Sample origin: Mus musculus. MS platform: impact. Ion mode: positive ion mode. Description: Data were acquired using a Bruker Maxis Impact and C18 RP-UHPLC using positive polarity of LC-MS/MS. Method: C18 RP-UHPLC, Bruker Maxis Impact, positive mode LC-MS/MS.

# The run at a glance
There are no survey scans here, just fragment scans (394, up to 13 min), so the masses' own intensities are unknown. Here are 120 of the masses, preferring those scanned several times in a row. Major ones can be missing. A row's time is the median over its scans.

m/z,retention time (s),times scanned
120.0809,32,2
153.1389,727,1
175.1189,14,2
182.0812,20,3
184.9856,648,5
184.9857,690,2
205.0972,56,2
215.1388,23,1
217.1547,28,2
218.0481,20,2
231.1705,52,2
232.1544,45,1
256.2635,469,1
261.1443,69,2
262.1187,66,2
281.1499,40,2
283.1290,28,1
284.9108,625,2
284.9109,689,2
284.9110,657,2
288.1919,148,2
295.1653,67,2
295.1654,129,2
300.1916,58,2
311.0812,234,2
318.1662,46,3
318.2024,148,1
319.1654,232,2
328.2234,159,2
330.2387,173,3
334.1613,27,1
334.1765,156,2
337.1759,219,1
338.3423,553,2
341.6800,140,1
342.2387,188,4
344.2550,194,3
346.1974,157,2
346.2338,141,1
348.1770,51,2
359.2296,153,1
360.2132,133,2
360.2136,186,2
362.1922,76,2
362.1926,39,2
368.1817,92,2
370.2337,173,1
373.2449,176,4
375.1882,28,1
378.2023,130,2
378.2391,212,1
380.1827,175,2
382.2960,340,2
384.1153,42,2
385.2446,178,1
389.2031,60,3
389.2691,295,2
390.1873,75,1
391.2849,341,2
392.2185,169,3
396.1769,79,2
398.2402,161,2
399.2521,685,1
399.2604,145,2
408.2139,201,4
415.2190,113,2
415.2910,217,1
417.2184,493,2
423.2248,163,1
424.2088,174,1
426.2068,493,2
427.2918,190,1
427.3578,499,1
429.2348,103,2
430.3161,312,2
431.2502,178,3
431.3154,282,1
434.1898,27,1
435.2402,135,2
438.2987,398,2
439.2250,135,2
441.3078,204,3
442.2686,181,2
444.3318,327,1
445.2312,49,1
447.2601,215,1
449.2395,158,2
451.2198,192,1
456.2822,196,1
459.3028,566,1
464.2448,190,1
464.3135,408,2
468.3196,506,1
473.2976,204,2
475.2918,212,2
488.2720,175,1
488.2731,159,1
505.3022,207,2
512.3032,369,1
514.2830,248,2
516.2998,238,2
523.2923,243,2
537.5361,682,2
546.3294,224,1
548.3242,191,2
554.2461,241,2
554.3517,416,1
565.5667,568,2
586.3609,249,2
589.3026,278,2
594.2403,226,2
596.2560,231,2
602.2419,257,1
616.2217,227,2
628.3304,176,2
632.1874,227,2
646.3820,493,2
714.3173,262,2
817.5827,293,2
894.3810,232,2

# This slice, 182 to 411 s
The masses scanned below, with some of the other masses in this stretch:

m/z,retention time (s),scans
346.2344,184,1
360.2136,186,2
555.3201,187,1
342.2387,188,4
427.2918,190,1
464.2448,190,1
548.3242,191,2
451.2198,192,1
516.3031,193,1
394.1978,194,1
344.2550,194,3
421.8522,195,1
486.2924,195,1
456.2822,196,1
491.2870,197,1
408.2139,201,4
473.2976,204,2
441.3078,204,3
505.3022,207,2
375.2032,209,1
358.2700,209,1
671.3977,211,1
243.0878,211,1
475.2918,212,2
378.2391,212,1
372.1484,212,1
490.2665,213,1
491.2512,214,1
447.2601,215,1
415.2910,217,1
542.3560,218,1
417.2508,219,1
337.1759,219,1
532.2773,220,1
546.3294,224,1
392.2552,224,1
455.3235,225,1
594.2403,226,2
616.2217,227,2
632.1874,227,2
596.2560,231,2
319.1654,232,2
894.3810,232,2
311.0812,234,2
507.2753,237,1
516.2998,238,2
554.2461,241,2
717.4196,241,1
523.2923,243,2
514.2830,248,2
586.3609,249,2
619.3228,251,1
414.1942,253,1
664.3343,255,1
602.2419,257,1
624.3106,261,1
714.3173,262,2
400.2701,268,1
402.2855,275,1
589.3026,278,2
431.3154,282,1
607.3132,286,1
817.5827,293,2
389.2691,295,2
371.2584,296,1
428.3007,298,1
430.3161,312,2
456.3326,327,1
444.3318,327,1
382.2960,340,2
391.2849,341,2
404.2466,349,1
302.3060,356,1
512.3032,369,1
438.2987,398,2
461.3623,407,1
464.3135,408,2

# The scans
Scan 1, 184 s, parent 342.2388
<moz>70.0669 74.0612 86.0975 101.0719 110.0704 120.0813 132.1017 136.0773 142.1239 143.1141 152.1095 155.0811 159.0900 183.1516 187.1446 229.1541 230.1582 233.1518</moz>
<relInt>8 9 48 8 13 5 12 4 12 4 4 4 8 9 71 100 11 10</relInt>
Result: Ion C17H32N3O4+, likely [M+H]+ of C17H31N3O4; structure open. This scan alone may not settle the call.
Assigned peaks:
- m/z 86.0975 C5H12N+
- m/z 101.0719 C4H9N2O+
- m/z 110.0704 C5H8N3+
- m/z 132.1017 C6H14NO2+
- m/z 155.0811 C7H11N2O2+
- m/z 187.1446 C9H19N2O2+
- m/z 229.1541 C11H21N2O3+

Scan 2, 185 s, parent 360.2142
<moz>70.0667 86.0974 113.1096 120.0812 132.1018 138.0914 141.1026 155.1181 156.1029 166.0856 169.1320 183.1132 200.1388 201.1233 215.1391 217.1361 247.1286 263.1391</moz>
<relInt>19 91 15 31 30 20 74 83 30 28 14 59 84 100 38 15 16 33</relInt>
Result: Ion C16H30N3O6+, likely [M+H]+ of C16H29N3O6; structure open. This scan alone may not settle the call.
Structure candidates for C16H29N3O6 [M+H]+, most likely first:
- Asp-Leu-Leu, CC(C)CC(NC(=O)C(CC(C)C)NC(=O)C(N)CC(=O)O)C(=O)O, p=0.05
- Asp-Ile-Leu, CCC(C)C(NC(=O)C(N)CC(=O)O)C(=O)NC(CC(C)C)C(=O)O, p=0.03
- Asp-Ile-Ile, CCC(C)C(NC(=O)C(NC(=O)C(N)CC(=O)O)C(C)CC)C(=O)O, p=0.03
- Asp-Leu-Ile, CCC(C)C(NC(=O)C(CC(C)C)NC(=O)C(N)CC(=O)O)C(=O)O, p=0.03
- not listed, p=0.86
Assigned peaks:
- m/z 86.0974 C5H12N+
- m/z 132.1018 C6H14NO2+
- m/z 138.0914 C8H12NO+
- m/z 141.1026 C7H13N2O+
- m/z 155.1181 C8H15N2O+
- m/z 156.1029 C8H14NO2+
- m/z 166.0856 C9H12NO2+
- m/z 183.1132 C9H15N2O2+
- m/z 200.1388 C9H18N3O2+
- m/z 201.1233 C9H17N2O3+
- m/z 215.1391 C10H19N2O3+
- m/z 247.1286 C10H19N2O5+
- m/z 263.1391 C14H19N2O3+

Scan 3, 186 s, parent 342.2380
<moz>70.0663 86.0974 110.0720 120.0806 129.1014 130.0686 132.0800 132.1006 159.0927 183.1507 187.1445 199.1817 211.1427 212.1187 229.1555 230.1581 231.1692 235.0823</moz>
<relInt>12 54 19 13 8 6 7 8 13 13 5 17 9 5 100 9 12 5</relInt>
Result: Ion C17H32N3O4+, likely [M+H]+ of C17H31N3O4; structure open. This scan alone may not settle the call.
Structure candidates for C17H31N3O4 [M+H]+, most likely first:
- diprotin A, CCC(C)C(N)C(=O)N1CCCC1C(=O)NC(C(=O)O)C(C)CC, p=0.16
- Leu-Pro-Ile, CCC(C)C(NC(=O)C1CCCN1C(=O)C(N)CC(C)C)C(=O)O, p=0.05
- Ile-Pro-Leu, CCC(C)C(N)C(=O)N1CCCC1C(=O)NC(CC(C)C)C(=O)O, p=0.04
- Leu-Pro-Leu, CC(C)CC(N)C(=O)N1CCCC1C(=O)NC(CC(C)C)C(=O)O, p=0.03
- not listed, p=0.72
Assigned peaks:
- m/z 86.0974 C5H12N+
- m/z 110.0720 C5H8N3+
- m/z 129.1014 C6H13N2O+
- m/z 132.0800 C9H10N+
- m/z 159.0927 C10H11N2+
- m/z 187.1445 C9H19N2O2+
- m/z 229.1555 C11H21N2O3+

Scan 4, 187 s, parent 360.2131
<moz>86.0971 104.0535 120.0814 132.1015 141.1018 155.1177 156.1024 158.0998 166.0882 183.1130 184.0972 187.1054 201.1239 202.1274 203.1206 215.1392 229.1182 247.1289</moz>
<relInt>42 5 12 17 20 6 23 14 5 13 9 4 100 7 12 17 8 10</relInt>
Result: [M+H]+ of C16H29N3O6; a weak lead is Asp-Leu-Ile, CCC(C)C(NC(=O)C(CC(C)C)NC(=O)C(N)CC(=O)O)C(=O)O or something close to it. Likely class: Polypeptides.
Assigned peaks:
- m/z 86.0971 C5H12N+
- m/z 132.1015 C6H14NO2+
- m/z 141.1018 C7H13N2O+
- m/z 155.1177 C8H15N2O+
- m/z 156.1024 C8H14NO2+
- m/z 183.1130 C9H15N2O2+
- m/z 184.0972 C9H14NO3+
- m/z 201.1239 C9H17N2O3+
- m/z 215.1392 C10H19N2O3+
- m/z 229.1182 C10H17N2O4+
- m/z 247.1289 C10H19N2O5+

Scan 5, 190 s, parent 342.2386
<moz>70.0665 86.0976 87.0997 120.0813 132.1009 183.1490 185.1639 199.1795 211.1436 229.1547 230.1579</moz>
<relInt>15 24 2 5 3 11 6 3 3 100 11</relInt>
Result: Ion C17H32N3O4+, likely [M+H]+ of C17H31N3O4; structure open. This scan alone may not settle the call.
Structure candidates for C17H31N3O4 [M+H]+, most likely first:
- diprotin A, CCC(C)C(N)C(=O)N1CCCC1C(=O)NC(C(=O)O)C(C)CC, p=0.18
- Leu-Pro-Ile, CCC(C)C(NC(=O)C1CCCN1C(=O)C(N)CC(C)C)C(=O)O, p=0.06
- Ile-Pro-Leu, CCC(C)C(N)C(=O)N1CCCC1C(=O)NC(CC(C)C)C(=O)O, p=0.05
- Leu-Pro-Leu, CC(C)CC(N)C(=O)N1CCCC1C(=O)NC(CC(C)C)C(=O)O, p=0.03
- not listed, p=0.68
Assigned peaks:
- m/z 183.1490 C10H19N2O+
- m/z 229.1547 C11H21N2O3+

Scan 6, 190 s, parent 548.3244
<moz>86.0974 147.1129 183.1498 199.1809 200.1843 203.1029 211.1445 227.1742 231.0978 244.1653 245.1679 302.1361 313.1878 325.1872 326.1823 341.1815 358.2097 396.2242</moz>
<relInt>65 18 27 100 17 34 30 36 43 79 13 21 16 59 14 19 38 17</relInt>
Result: Tentative composition C27H50NO8S+. The call may need more than this one scan. Much of the strong signal is not assigned to this ion.

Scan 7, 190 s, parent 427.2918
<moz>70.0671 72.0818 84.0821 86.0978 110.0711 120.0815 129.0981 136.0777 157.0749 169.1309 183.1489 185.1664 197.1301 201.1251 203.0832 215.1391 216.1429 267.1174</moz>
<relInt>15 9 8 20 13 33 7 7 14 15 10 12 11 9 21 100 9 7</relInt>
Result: Ion C21H39N4O5+, likely [M+H]+ of C21H38N4O5; structure open.
Structure candidates for C21H38N4O5 [M+H]+, most likely first:
- CC(C)CC(NC(=O)C(N)C(C)C)C(=O)N1CCCC1C(=O)NC(C(=O)O)C(C)C, p=0.16
- CCC(C)C(N)C(=O)NC(C(=O)N1CCCC1C(=O)NC(C(=O)O)C(C)C)C(C)C (in silico), p=0.04
- CC(C)CC(N)C(=O)NC(C(=O)N1CCCC1C(=O)NC(C(=O)O)C(C)C)C(C)C (in silico), p=0.03
- CCC(C)C(NC(=O)C(N)C(C)C)C(=O)N1CCCC1C(=O)NC(C(=O)O)C(C)C (in silico), p=0.03
- not listed, p=0.74
Assigned peaks:
- m/z 72.0818 C4H10N+
- m/z 110.0711 C5H8N3+
- m/z 183.1489 C10H19N2O+
- m/z 215.1391 C10H19N2O3+

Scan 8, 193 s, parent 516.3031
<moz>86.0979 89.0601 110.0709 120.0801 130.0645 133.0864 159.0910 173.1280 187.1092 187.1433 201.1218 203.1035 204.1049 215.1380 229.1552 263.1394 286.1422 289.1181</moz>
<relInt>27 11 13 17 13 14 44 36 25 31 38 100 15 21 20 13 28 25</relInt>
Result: Ion C23H42N5O8+, likely [M+H]+ of C23H41N5O8; structure open. This scan alone may not settle the call.
Assigned peaks:
- m/z 89.0601 C4H9O2+
- m/z 110.0709 C5H8N3+
- m/z 130.0645 C9H8N+
- m/z 133.0864 C6H13O3+
- m/z 159.0910 C10H11N2+
- m/z 173.1280 C8H17N2O2+
- m/z 203.1035 C8H15N2O4+
- m/z 229.1552 C11H21N2O3+
- m/z 263.1394 C14H19N2O3+
- m/z 286.1422 C14H22O6+•

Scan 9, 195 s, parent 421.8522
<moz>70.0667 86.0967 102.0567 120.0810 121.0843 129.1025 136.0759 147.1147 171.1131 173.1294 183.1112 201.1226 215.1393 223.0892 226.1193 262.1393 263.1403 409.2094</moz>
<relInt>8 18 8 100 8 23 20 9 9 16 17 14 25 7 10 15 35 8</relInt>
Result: Fragments with one fitting formula: 171.1131 C8H15N2O2+, 136.0759 C8H10NO+, 129.1025 C6H13N2O+, 86.0967 C5H12N+. Often a marker: 136.0759 (tyrosine immonium), 86.0967 (leucine or isoleucine immonium); isomers are possible.

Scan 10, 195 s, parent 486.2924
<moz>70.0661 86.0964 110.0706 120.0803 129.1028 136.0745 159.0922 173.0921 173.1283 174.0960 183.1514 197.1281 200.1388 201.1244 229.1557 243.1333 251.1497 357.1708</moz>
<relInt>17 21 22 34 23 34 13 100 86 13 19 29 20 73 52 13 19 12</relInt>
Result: Tentative composition C22H40N5O7+.
Structure candidates for C22H39N5O7 [M+H]+, most likely first:
- CCC(C)C(NC(=O)C(N)CO)C(=O)NC(C(=O)N1CCCC1C(=O)NCC(=O)O)C(C)CC (in silico), p=0.12
- not listed, p=0.88
Assigned peaks:
- m/z 70.0661 C4H8N+
- m/z 86.0964 C5H12N+
- m/z 110.0706 C5H8N3+
- m/z 129.1028 C6H13N2O+
- m/z 136.0745 C6H8N4+•
- m/z 159.0922 C10H11N2+
- m/z 173.0921 C7H13N2O3+
- m/z 173.1283 C8H17N2O2+
- m/z 197.1281 C10H17N2O2+
- m/z 200.1388 C9H18N3O2+
- m/z 201.1244 C9H17N2O3+
- m/z 229.1557 C11H21N2O3+
- m/z 243.1333 C11H19N2O4+

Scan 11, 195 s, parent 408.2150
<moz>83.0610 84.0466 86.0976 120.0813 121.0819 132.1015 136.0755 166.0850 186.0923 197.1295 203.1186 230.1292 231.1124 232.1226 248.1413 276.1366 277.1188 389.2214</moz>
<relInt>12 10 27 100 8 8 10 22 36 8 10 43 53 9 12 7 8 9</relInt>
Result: Tentative composition C20H30N3O6+. This scan alone may not settle the call.
Assigned peaks:
- m/z 83.0610 C4H7N2+
- m/z 132.1015 C6H14NO2+
- m/z 136.0755 C8H10NO+
- m/z 186.0923 C12H12NO+
- m/z 197.1295 C10H17N2O2+
- m/z 203.1186 C12H15N2O+
- m/z 230.1292 C13H16N3O+
- m/z 231.1124 C13H15N2O2+
- m/z 248.1413 C15H20O3+•
- m/z 277.1188 C14H17N2O4+

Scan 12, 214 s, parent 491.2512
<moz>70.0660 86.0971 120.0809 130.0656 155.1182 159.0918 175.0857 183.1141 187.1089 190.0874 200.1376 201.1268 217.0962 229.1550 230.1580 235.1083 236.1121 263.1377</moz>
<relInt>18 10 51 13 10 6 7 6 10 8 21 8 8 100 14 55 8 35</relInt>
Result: Tentative composition C24H35N4O7+.
Assigned peaks:
- m/z 70.0660 C4H8N+
- m/z 86.0971 C5H12N+
- m/z 130.0656 C9H8N+
- m/z 155.1182 C8H15N2O+
- m/z 159.0918 C10H11N2+
- m/z 175.0857 C10H11N2O+
- m/z 201.1268 C14H17O+
- m/z 229.1550 C11H21N2O3+
- m/z 235.1083 C12H15N2O3+

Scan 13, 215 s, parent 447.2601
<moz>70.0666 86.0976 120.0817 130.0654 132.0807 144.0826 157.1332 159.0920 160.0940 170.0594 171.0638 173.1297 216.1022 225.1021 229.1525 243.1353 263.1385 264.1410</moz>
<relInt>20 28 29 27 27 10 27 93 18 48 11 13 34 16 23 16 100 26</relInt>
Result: Tentative composition C23H35N4O5+.
Assigned peaks:
- m/z 130.0654 C9H8N+
- m/z 132.0807 C9H10N+
- m/z 157.1332 C8H17N2O+
- m/z 159.0920 C10H11N2+
- m/z 170.0594 C11H8NO+
- m/z 216.1022 C13H14NO2+
- m/z 225.1021 C14H13N2O+
- m/z 263.1385 C14H19N2O3+

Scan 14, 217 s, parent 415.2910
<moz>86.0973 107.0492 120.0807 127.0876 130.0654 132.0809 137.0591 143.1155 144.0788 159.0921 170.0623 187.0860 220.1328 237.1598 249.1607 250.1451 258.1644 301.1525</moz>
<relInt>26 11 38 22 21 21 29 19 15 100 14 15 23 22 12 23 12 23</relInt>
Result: Ion C20H39N4O5+, likely [M+H]+ of C20H38N4O5; structure open. This scan alone may not settle the call.
Assigned peaks:
- m/z 86.0973 C5H12N+
- m/z 107.0492 C7H7O+
- m/z 127.0876 C6H11N2O+
- m/z 130.0654 C9H8N+
- m/z 132.0809 C9H10N+
- m/z 137.0591 C8H9O2+
- m/z 159.0921 C10H11N2+
- m/z 187.0860 C11H11N2O+
- m/z 220.1328 C13H18NO2+
- m/z 237.1598 C13H21N2O2+

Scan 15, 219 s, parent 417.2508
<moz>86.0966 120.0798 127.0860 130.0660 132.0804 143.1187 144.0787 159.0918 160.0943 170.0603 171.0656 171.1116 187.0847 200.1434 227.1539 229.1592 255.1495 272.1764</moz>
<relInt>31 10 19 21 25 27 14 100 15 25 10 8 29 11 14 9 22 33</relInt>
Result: [M+H]+ of C22H32N4O4; a weak lead is CCC(C)C(NC(=O)C(NC(=O)C(N)Cc1c[nH]c2ccccc12)C(C)C)C(=O)O or something close to it.
Assigned peaks:
- m/z 86.0966 C5H12N+
- m/z 127.0860 C6H11N2O+
- m/z 130.0660 C9H8N+
- m/z 132.0804 C9H10N+
- m/z 143.1187 C7H15N2O+
- m/z 159.0918 C10H11N2+
- m/z 170.0603 C11H8NO+
- m/z 200.1434 C14H18N+
- m/z 227.1539 C15H19N2+
- m/z 229.1592 C16H21O+
- m/z 255.1495 C16H19N2O+
- m/z 272.1764 C16H22N3O+

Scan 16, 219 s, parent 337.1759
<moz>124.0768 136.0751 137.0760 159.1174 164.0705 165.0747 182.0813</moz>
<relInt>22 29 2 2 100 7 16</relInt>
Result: Tentative composition C17H25N2O5+.
Assigned peaks:
- m/z 136.0751 C8H10NO+
- m/z 164.0705 C9H10NO2+
- m/z 182.0813 C9H12NO3+

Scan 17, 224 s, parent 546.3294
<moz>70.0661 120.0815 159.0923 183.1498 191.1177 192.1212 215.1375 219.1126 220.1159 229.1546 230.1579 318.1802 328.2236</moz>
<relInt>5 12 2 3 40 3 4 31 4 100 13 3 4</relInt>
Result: Ion C28H44N5O6+, likely [M+H]+ of C28H43N5O6; structure open. Likely class: Polypeptides.
Assigned peaks:
- m/z 70.0661 C4H8N+
- m/z 191.1177 C11H15N2O+
- m/z 219.1126 C12H15N2O2+
- m/z 229.1546 C11H21N2O3+

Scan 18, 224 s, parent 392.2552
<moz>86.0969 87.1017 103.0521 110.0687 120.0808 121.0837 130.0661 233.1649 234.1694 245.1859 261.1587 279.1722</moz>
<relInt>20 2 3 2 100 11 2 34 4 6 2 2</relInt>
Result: [M+H]+ of C21H33N3O4; a weak lead is Phe-Leu-Ile, CCC(C)C(NC(=O)C(CC(C)C)NC(=O)C(N)Cc1ccccc1)C(=O)O or something close to it. Likely class: Polypeptides.
Assigned peaks:
- m/z 86.0969 C5H12N+
- m/z 233.1649 C14H21N2O+
- m/z 245.1859 C12H25N2O3+

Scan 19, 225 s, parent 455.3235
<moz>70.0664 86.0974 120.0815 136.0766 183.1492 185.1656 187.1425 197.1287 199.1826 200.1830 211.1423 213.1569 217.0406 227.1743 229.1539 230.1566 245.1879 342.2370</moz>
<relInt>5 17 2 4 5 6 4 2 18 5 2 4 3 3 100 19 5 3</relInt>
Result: The ion is C23H43N4O5+. This scan alone may not settle the call.
Assigned peaks:
- m/z 86.0974 C5H12N+
- m/z 183.1492 C10H19N2O+
- m/z 185.1656 C10H21N2O+
- m/z 229.1539 C11H21N2O3+

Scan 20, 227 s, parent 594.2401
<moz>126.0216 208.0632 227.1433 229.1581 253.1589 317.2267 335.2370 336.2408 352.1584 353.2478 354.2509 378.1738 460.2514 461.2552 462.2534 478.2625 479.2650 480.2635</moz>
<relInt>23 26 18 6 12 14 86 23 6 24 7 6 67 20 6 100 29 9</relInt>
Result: Ion C26H44NO10S2+, likely [M+H]+ of C26H43NO10S2; structure open.

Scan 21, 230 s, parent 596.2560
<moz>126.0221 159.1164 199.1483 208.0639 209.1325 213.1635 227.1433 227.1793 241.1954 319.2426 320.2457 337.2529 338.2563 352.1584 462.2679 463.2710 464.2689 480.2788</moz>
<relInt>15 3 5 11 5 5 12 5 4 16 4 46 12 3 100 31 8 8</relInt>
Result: [M+H]+ of C26H45NO10S2; a weak lead is 3-Sulfocholyltaurine, CC(CCC(=O)NCCS(=O)(=O)O)C1CCC2C3C(O)CC4CC(OS(=O)(=O)O)CCC4(C)C3CC(O)C12C or something close to it. Likely class: Steroids and steroid derivatives.
Structure candidates for C26H45NO10S2 [M+H]+, most likely first:
- 3-Sulfocholyltaurine, CC(CCC(=O)NCCS(=O)(=O)O)C1CCC2C3C(O)CC4CC(OS(=O)(=O)O)CCC4(C)C3CC(O)C12C, p=0.40
- CC(CCC(=O)NCCS(=O)(=O)O)C1CCC2C3C(OS(=O)(=O)O)CC4CC(O)CCC4(C)C3CC(O)C12C, p=0.13
- CC(CCC(=O)NCCS(=O)(=O)O)C1CCC2C3C(OS(=O)(=O)O)C(O)C4CC(O)CCC4(C)C3CCC12C, p=0.06
- not listed, p=0.41
Assigned peaks:
- m/z 126.0221 C2H8NO3S+
- m/z 199.1483 C15H19+
- m/z 208.0639 C7H14NO4S+
- m/z 209.1325 C16H17+
- m/z 213.1635 C16H21+
- m/z 227.1433 C16H19O+
- m/z 227.1793 C17H23+
- m/z 319.2426 C24H31+
- m/z 337.2529 C24H33O+
- m/z 462.2679 C22H40NO9+
- m/z 464.2689 C22H42NO7S+
- m/z 480.2788 C22H42NO10+

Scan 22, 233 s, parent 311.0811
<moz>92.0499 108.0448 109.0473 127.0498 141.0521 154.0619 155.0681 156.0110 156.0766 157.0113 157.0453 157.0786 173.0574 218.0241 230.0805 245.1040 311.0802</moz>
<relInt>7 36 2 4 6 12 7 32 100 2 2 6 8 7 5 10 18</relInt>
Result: [M+H]+ of C12H14N4O4S, probably Sulfadimethoxine, COc1cc(NS(=O)(=O)c2ccc(N)cc2)nc(OC)n1. Likely class: Benzene and substituted derivatives.
Structure candidates for C12H14N4O4S [M+H]+, most likely first:
- Sulfadimethoxine, COc1cc(NS(=O)(=O)c2ccc(N)cc2)nc(OC)n1, p=0.79
- sulphamoprine, COc1cc(OC)nc(NS(=O)(=O)c2ccc(N)cc2)n1, p=0.09
- Sulfadoxine, COc1ncnc(NS(=O)(=O)c2ccc(N)cc2)c1OC, p=0.05
- not listed, p=0.07
Assigned peaks:
- m/z 92.0499 C6H6N+ from *c1ccc(N)cc1
- m/z 108.0448 C6H6NO+
- m/z 127.0498 C5H7N2O2+
- m/z 154.0619 C6H8N3O2+ from *Nc1cc(OC)nc(OC)n1
- m/z 156.0110 C6H6NO2S+ from *S(=O)(=O)c1ccc(N)cc1
- m/z 156.0766 C6H10N3O2+ from *Nc1cc(OC)nc(OC)n1
- m/z 218.0241 C6H8N3O4S+ from *S(=O)(=O)Nc1cc(OC)nc(OC)n1
- m/z 245.1040 C12H13N4O2+ (H2O2S lost)
- m/z 311.0802 precursor

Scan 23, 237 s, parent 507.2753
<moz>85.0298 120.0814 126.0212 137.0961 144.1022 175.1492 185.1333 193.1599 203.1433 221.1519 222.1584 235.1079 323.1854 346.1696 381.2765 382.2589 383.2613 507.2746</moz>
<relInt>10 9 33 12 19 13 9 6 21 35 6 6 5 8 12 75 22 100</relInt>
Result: Tentative composition C23H43N2O8S+.
Assigned peaks:
- m/z 137.0961 C9H13O+
- m/z 144.1022 C7H14NO2+
- m/z 185.1333 C14H17+
- m/z 203.1433 C14H19O+
- m/z 235.1079 C12H15N2O3+
- m/z 323.1854 C18H27O5+
- m/z 346.1696 C16H28NO5S+
- m/z 381.2765 C21H37N2O4+
- m/z 382.2589 C21H36NO5+
- m/z 507.2746 precursor

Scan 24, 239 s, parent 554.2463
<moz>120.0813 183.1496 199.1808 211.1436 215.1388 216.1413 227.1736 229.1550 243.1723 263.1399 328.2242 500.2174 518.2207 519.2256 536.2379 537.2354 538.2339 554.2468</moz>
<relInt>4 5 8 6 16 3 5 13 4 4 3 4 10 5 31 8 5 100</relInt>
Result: Unassigned.

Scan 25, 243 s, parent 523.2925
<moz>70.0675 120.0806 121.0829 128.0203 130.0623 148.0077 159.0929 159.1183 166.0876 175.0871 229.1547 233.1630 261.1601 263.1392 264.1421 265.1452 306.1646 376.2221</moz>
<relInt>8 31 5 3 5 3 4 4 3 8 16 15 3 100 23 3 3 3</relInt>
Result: Ion C29H39N4O5+, likely [M+H]+ of C29H38N4O5; structure open.
Structure candidates for C29H38N4O5 [M+H]+, most likely first:
- CCC(C)C(NC(=O)C(N)Cc1ccccc1)C(=O)N1CCCC1C(=O)NC(Cc1ccccc1)C(=O)O (in silico), p=0.10
- CC(C)CC(NC(=O)C(N)Cc1ccccc1)C(=O)N1CCCC1C(=O)NC(Cc1ccccc1)C(=O)O (in silico), p=0.09
- not listed, p=0.81
Assigned peaks:
- m/z 175.0871 C10H11N2O+
- m/z 229.1547 C11H21N2O3+
- m/z 263.1392 C14H19N2O3+

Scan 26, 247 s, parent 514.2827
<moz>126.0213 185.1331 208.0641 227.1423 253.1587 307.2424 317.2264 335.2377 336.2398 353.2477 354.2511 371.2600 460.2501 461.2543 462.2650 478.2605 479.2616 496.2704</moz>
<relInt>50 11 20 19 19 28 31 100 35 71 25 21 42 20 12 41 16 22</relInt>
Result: [M+H]+ of C26H43NO7S; best candidate, uncertain: 7-oxo-taurodeoxycholate, CC(CCC(=O)NCCS(=O)(=O)O)C1CCC2C3C(=O)CC4CC(O)CCC4(C)C3CC(O)C12C. Likely class: Steroids and steroid derivatives.
Structure candidates for C26H43NO7S [M+H]+, most likely first:
- 7-oxo-taurodeoxycholate, CC(CCC(=O)NCCS(=O)(=O)O)C1CCC2C3C(=O)CC4CC(O)CCC4(C)C3CC(O)C12C, p=0.70
- not listed, p=0.30
Assigned peaks:
- m/z 126.0213 C2H8NO3S+
- m/z 185.1331 C14H17+
- m/z 208.0641 C7H14NO4S+
- m/z 227.1423 C16H19O+
- m/z 253.1587 C18H21O+
- m/z 307.2424 C23H31+
- m/z 317.2264 C24H29+
- m/z 335.2377 C24H31O+
- m/z 353.2477 C24H33O2+
- m/z 460.2501 C26H38NO4S+ (3 H2O lost)
- m/z 478.2605 C26H40NO5S+ (2 H2O lost)

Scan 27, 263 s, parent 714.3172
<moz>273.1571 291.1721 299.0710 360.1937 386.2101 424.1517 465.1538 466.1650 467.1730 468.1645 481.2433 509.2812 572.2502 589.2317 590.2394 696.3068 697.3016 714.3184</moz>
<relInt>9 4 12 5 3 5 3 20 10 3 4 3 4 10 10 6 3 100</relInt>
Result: Ion C34H54NO11P2+; neutral C34H53NO11P2, RDBE 10; structure open.
Assigned peaks:
- m/z 291.1721 C14H28O4P+
- m/z 299.0710 C20H11O3+
- m/z 360.1937 C17H31NO5P+
- m/z 466.1650 C23H32O6P2+•
- m/z 467.1730 C23H33O6P2+
- m/z 589.2317 C27H43O10P2+
- m/z 590.2394 C27H44O10P2+•
- m/z 696.3068 C34H52NO10P2+ (H2O lost)
- m/z 714.3184 precursor

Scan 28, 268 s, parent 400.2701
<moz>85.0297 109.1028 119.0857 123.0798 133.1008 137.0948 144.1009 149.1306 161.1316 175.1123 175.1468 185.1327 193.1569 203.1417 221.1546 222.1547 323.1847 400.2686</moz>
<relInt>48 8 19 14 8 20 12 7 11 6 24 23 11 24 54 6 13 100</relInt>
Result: Fragments are those of a acylcarnitine. Mass fits CAR 14:2;O2, C21H37NO6, as [M+H]+.
Assigned peaks:
- m/z 119.0857 C9H11+
- m/z 123.0798 C8H11O+
- m/z 133.1008 C10H13+
- m/z 161.1316 C12H17+
- m/z 175.1123 C12H15O+
- m/z 185.1327 C14H17+
- m/z 221.1546 C14H21O2+
- m/z 323.1847 C18H27O5+
- m/z 400.2686 precursor

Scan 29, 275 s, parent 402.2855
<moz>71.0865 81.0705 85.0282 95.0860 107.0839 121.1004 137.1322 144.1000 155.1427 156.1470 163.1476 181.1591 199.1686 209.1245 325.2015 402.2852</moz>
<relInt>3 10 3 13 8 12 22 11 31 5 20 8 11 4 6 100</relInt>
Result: The ion is C21H40NO6+.
Assigned peaks:
- m/z 71.0865 C5H11+
- m/z 81.0705 C6H9+
- m/z 85.0282 C4H5O2+
- m/z 95.0860 C7H11+
- m/z 121.1004 C9H13+
- m/z 137.1322 C10H17+
- m/z 155.1427 C10H19O+
- m/z 163.1476 C12H19+
- m/z 181.1591 C12H21O+
- m/z 199.1686 C12H23O2+
- m/z 325.2015 C18H29O5+
- m/z 402.2852 precursor

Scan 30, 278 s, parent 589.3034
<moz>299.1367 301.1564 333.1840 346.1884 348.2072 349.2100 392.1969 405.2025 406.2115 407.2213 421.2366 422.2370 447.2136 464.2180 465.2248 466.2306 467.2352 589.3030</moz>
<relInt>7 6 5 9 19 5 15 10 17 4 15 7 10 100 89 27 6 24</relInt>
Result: Ion C33H41N4O6+, likely [M+H]+ of C33H40N4O6; structure open. Likely class: Tetrapyrroles and derivatives.
Structure candidates for C33H40N4O6 [M+H]+, most likely first:
- CC=C1C(=CC2=NC(=Cc3[nH]c(CC4NC(=O)C(CC)=C4C)c(C)c3CCC(=O)O)C(CCC(=O)O)=C2C)NC(=O)C1C (in silico), p=0.13
- not listed, p=0.87
Assigned peaks:
- m/z 348.2072 C22H26N3O+
- m/z 392.1969 C23H26N3O3+
- m/z 405.2025 C21H29N2O6+
- m/z 406.2115 C24H28N3O3+
- m/z 407.2213 C26H31O4+
- m/z 421.2366 C27H33O4+
- m/z 464.2180 C26H30N3O5+
- m/z 465.2248 C26H31N3O5+•
- m/z 589.3030 precursor

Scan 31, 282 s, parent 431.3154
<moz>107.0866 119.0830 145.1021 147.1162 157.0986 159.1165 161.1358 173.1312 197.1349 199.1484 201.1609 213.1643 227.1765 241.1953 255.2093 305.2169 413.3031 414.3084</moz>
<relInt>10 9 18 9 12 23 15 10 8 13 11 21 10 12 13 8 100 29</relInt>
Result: The ion is C27H43O4+. This scan alone may not settle the call.

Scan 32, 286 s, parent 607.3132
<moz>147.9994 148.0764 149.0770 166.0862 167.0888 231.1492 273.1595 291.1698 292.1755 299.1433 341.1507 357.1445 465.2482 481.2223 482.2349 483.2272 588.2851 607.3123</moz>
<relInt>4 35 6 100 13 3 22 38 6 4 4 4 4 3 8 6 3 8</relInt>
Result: Ion C33H43N4O7+, likely [M+H]+ of C33H42N4O7; structure open. Likely class: Tetrapyrroles and derivatives.
Assigned peaks:
- m/z 148.0764 C9H10NO+
- m/z 166.0862 C9H12NO2+
- m/z 273.1595 C16H21N2O2+
- m/z 291.1698 C16H23N2O3+
- m/z 357.1445 C19H21N2O5+
- m/z 482.2349 C31H32NO4+
- m/z 483.2272 C30H31N2O4+
- m/z 607.3123 precursor

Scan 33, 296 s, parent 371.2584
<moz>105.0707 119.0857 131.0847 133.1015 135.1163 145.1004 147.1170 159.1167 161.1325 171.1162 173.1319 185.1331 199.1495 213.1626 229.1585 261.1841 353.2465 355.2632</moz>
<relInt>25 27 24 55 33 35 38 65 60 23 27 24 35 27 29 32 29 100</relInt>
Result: The ion is C24H35O3+. Likely class: Steroids and steroid derivatives.
Assigned peaks:
- m/z 105.0707 C8H9+
- m/z 119.0857 C9H11+
- m/z 131.0847 C10H11+
- m/z 133.1015 C10H13+
- m/z 135.1163 C10H15+
- m/z 145.1004 C11H13+
- m/z 147.1170 C11H15+
- m/z 159.1167 C12H15+
- m/z 161.1325 C12H17+
- m/z 171.1162 C13H15+
- m/z 173.1319 C13H17+
- m/z 185.1331 C14H17+
- m/z 229.1585 C16H21O+
- m/z 261.1841 C17H25O2+
- m/z 353.2465 C24H33O2+ (H2O lost)

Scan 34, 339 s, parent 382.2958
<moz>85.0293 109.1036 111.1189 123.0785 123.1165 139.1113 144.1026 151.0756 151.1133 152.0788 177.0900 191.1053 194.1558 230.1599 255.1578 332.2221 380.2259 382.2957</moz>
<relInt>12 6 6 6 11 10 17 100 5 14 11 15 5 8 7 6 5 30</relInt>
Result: Tentative composition C22H40NO4+.
Assigned peaks:
- m/z 85.0293 C4H5O2+
- m/z 123.1165 C9H15+
- m/z 139.1113 C9H15O+
- m/z 144.1026 C7H14NO2+
- m/z 151.0756 C9H11O2+
- m/z 382.2957 precursor

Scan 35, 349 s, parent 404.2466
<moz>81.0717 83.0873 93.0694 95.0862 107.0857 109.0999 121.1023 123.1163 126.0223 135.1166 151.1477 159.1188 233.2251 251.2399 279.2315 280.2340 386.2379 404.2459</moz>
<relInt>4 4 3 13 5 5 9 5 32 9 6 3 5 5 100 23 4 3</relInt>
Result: Tentative composition C20H38NO5S+.
Assigned peaks:
- m/z 95.0862 C7H11+
- m/z 107.0857 C8H11+
- m/z 123.1163 C9H15+
- m/z 126.0223 C2H8NO3S+
- m/z 135.1166 C10H15+
- m/z 151.1477 C11H19+
- m/z 279.2315 C18H31O2+
- m/z 386.2379 C20H36NO4S+ (H2O lost)
- m/z 404.2459 precursor

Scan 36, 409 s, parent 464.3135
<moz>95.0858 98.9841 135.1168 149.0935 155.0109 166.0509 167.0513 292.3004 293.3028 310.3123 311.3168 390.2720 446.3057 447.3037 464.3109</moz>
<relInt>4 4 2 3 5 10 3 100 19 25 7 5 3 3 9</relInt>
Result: Tentatively the lipid LPE O-18:2 (C23H46NO6P, [M+H]+). This scan alone may not settle the call.
Assigned peaks:
- m/z 155.0109 C3H8O5P+
- m/z 166.0509 C8H8NO3+
- m/z 292.3004 C20H38N+
- m/z 464.3109 precursor

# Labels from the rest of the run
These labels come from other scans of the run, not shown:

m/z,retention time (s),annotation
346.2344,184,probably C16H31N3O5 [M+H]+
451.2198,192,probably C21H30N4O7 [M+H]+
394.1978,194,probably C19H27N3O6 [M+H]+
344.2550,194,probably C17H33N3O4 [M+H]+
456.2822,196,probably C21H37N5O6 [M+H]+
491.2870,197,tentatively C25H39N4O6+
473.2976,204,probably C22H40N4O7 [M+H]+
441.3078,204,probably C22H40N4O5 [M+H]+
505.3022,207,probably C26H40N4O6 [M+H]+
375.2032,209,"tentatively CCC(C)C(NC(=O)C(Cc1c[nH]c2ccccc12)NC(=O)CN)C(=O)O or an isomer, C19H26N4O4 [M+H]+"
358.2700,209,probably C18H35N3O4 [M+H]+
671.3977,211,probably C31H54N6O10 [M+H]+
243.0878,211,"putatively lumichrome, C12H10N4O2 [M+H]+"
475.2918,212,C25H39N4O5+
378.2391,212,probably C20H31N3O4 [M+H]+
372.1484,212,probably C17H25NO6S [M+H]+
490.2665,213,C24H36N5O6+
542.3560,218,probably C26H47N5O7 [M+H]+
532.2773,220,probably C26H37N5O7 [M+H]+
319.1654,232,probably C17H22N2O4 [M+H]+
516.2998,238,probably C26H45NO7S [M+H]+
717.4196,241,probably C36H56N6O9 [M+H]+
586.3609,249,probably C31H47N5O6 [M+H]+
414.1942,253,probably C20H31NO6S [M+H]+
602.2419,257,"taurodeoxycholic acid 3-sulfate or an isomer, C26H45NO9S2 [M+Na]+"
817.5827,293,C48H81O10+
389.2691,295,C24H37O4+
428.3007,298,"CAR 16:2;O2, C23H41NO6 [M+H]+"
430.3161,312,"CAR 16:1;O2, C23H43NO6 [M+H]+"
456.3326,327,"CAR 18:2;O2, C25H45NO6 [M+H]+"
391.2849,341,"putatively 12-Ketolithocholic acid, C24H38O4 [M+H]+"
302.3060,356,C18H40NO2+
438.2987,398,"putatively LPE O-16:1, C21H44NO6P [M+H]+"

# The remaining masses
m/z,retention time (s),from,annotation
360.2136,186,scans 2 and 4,"tentatively Asp-Leu-Ile or an isomer, C16H29N3O6 [M+H]+"
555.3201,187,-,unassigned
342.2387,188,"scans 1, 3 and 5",probably C17H31N3O4 [M+H]+
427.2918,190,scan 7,probably C21H38N4O5 [M+H]+
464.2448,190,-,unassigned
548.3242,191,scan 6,tentatively C27H50NO8S+ (the spectrum may be mixed)
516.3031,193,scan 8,probably C23H41N5O8 [M+H]+
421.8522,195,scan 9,unassigned
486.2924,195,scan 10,tentatively C22H40N5O7+
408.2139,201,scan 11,tentatively C20H30N3O6+
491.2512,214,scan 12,tentatively C24H35N4O7+
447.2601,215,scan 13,tentatively C23H35N4O5+
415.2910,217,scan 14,probably C20H38N4O5 [M+H]+
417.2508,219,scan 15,"tentatively CCC(C)C(NC(=O)C(NC(=O)C(N)Cc1c[nH]c2ccccc12)C(C)C)C(=O)O or an isomer, C22H32N4O4 [M+H]+"
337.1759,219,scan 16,tentatively C17H25N2O5+
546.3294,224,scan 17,probably C28H43N5O6 [M+H]+
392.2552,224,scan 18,"tentatively Phe-Leu-Ile or an isomer, C21H33N3O4 [M+H]+"
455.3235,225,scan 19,probably C23H43N4O5+
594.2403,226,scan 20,probably C26H43NO10S2 [M+H]+
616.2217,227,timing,probably [M+Na]+ of the molecule that gives 594.2403 (C26H43NO10S2)
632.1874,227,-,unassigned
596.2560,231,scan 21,"tentatively 3-Sulfocholyltaurine or an isomer, C26H45NO10S2 [M+H]+"
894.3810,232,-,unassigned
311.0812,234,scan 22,"likely Sulfadimethoxine, C12H14N4O4S [M+H]+, often an added standard"
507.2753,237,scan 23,tentatively C23H43N2O8S+
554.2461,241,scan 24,unassigned
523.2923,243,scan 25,probably C29H38N4O5 [M+H]+
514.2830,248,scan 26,"tentatively 7-oxo-taurodeoxycholate, C26H43NO7S [M+H]+"
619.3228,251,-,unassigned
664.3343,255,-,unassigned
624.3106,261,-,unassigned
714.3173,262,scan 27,C34H54NO11P2+
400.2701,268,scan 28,"CAR 14:2;O2, C21H37NO6 [M+H]+"
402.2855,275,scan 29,C21H40NO6+
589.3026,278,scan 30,probably C33H40N4O6 [M+H]+
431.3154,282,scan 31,probably C27H43O4+
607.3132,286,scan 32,probably C33H42N4O7 [M+H]+
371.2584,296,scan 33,C24H35O3+
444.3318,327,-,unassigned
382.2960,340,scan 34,tentatively C22H40NO4+
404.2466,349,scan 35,tentatively C20H38NO5S+
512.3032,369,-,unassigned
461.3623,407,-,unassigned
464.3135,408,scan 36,"tentatively LPE O-18:2, C23H46NO6P [M+H]+"

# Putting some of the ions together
- At 226 s, 2 masses probably come from one molecule, C26H43NO10S2: 594.2403 [M+H]+ and 616.2217 [M+Na]+.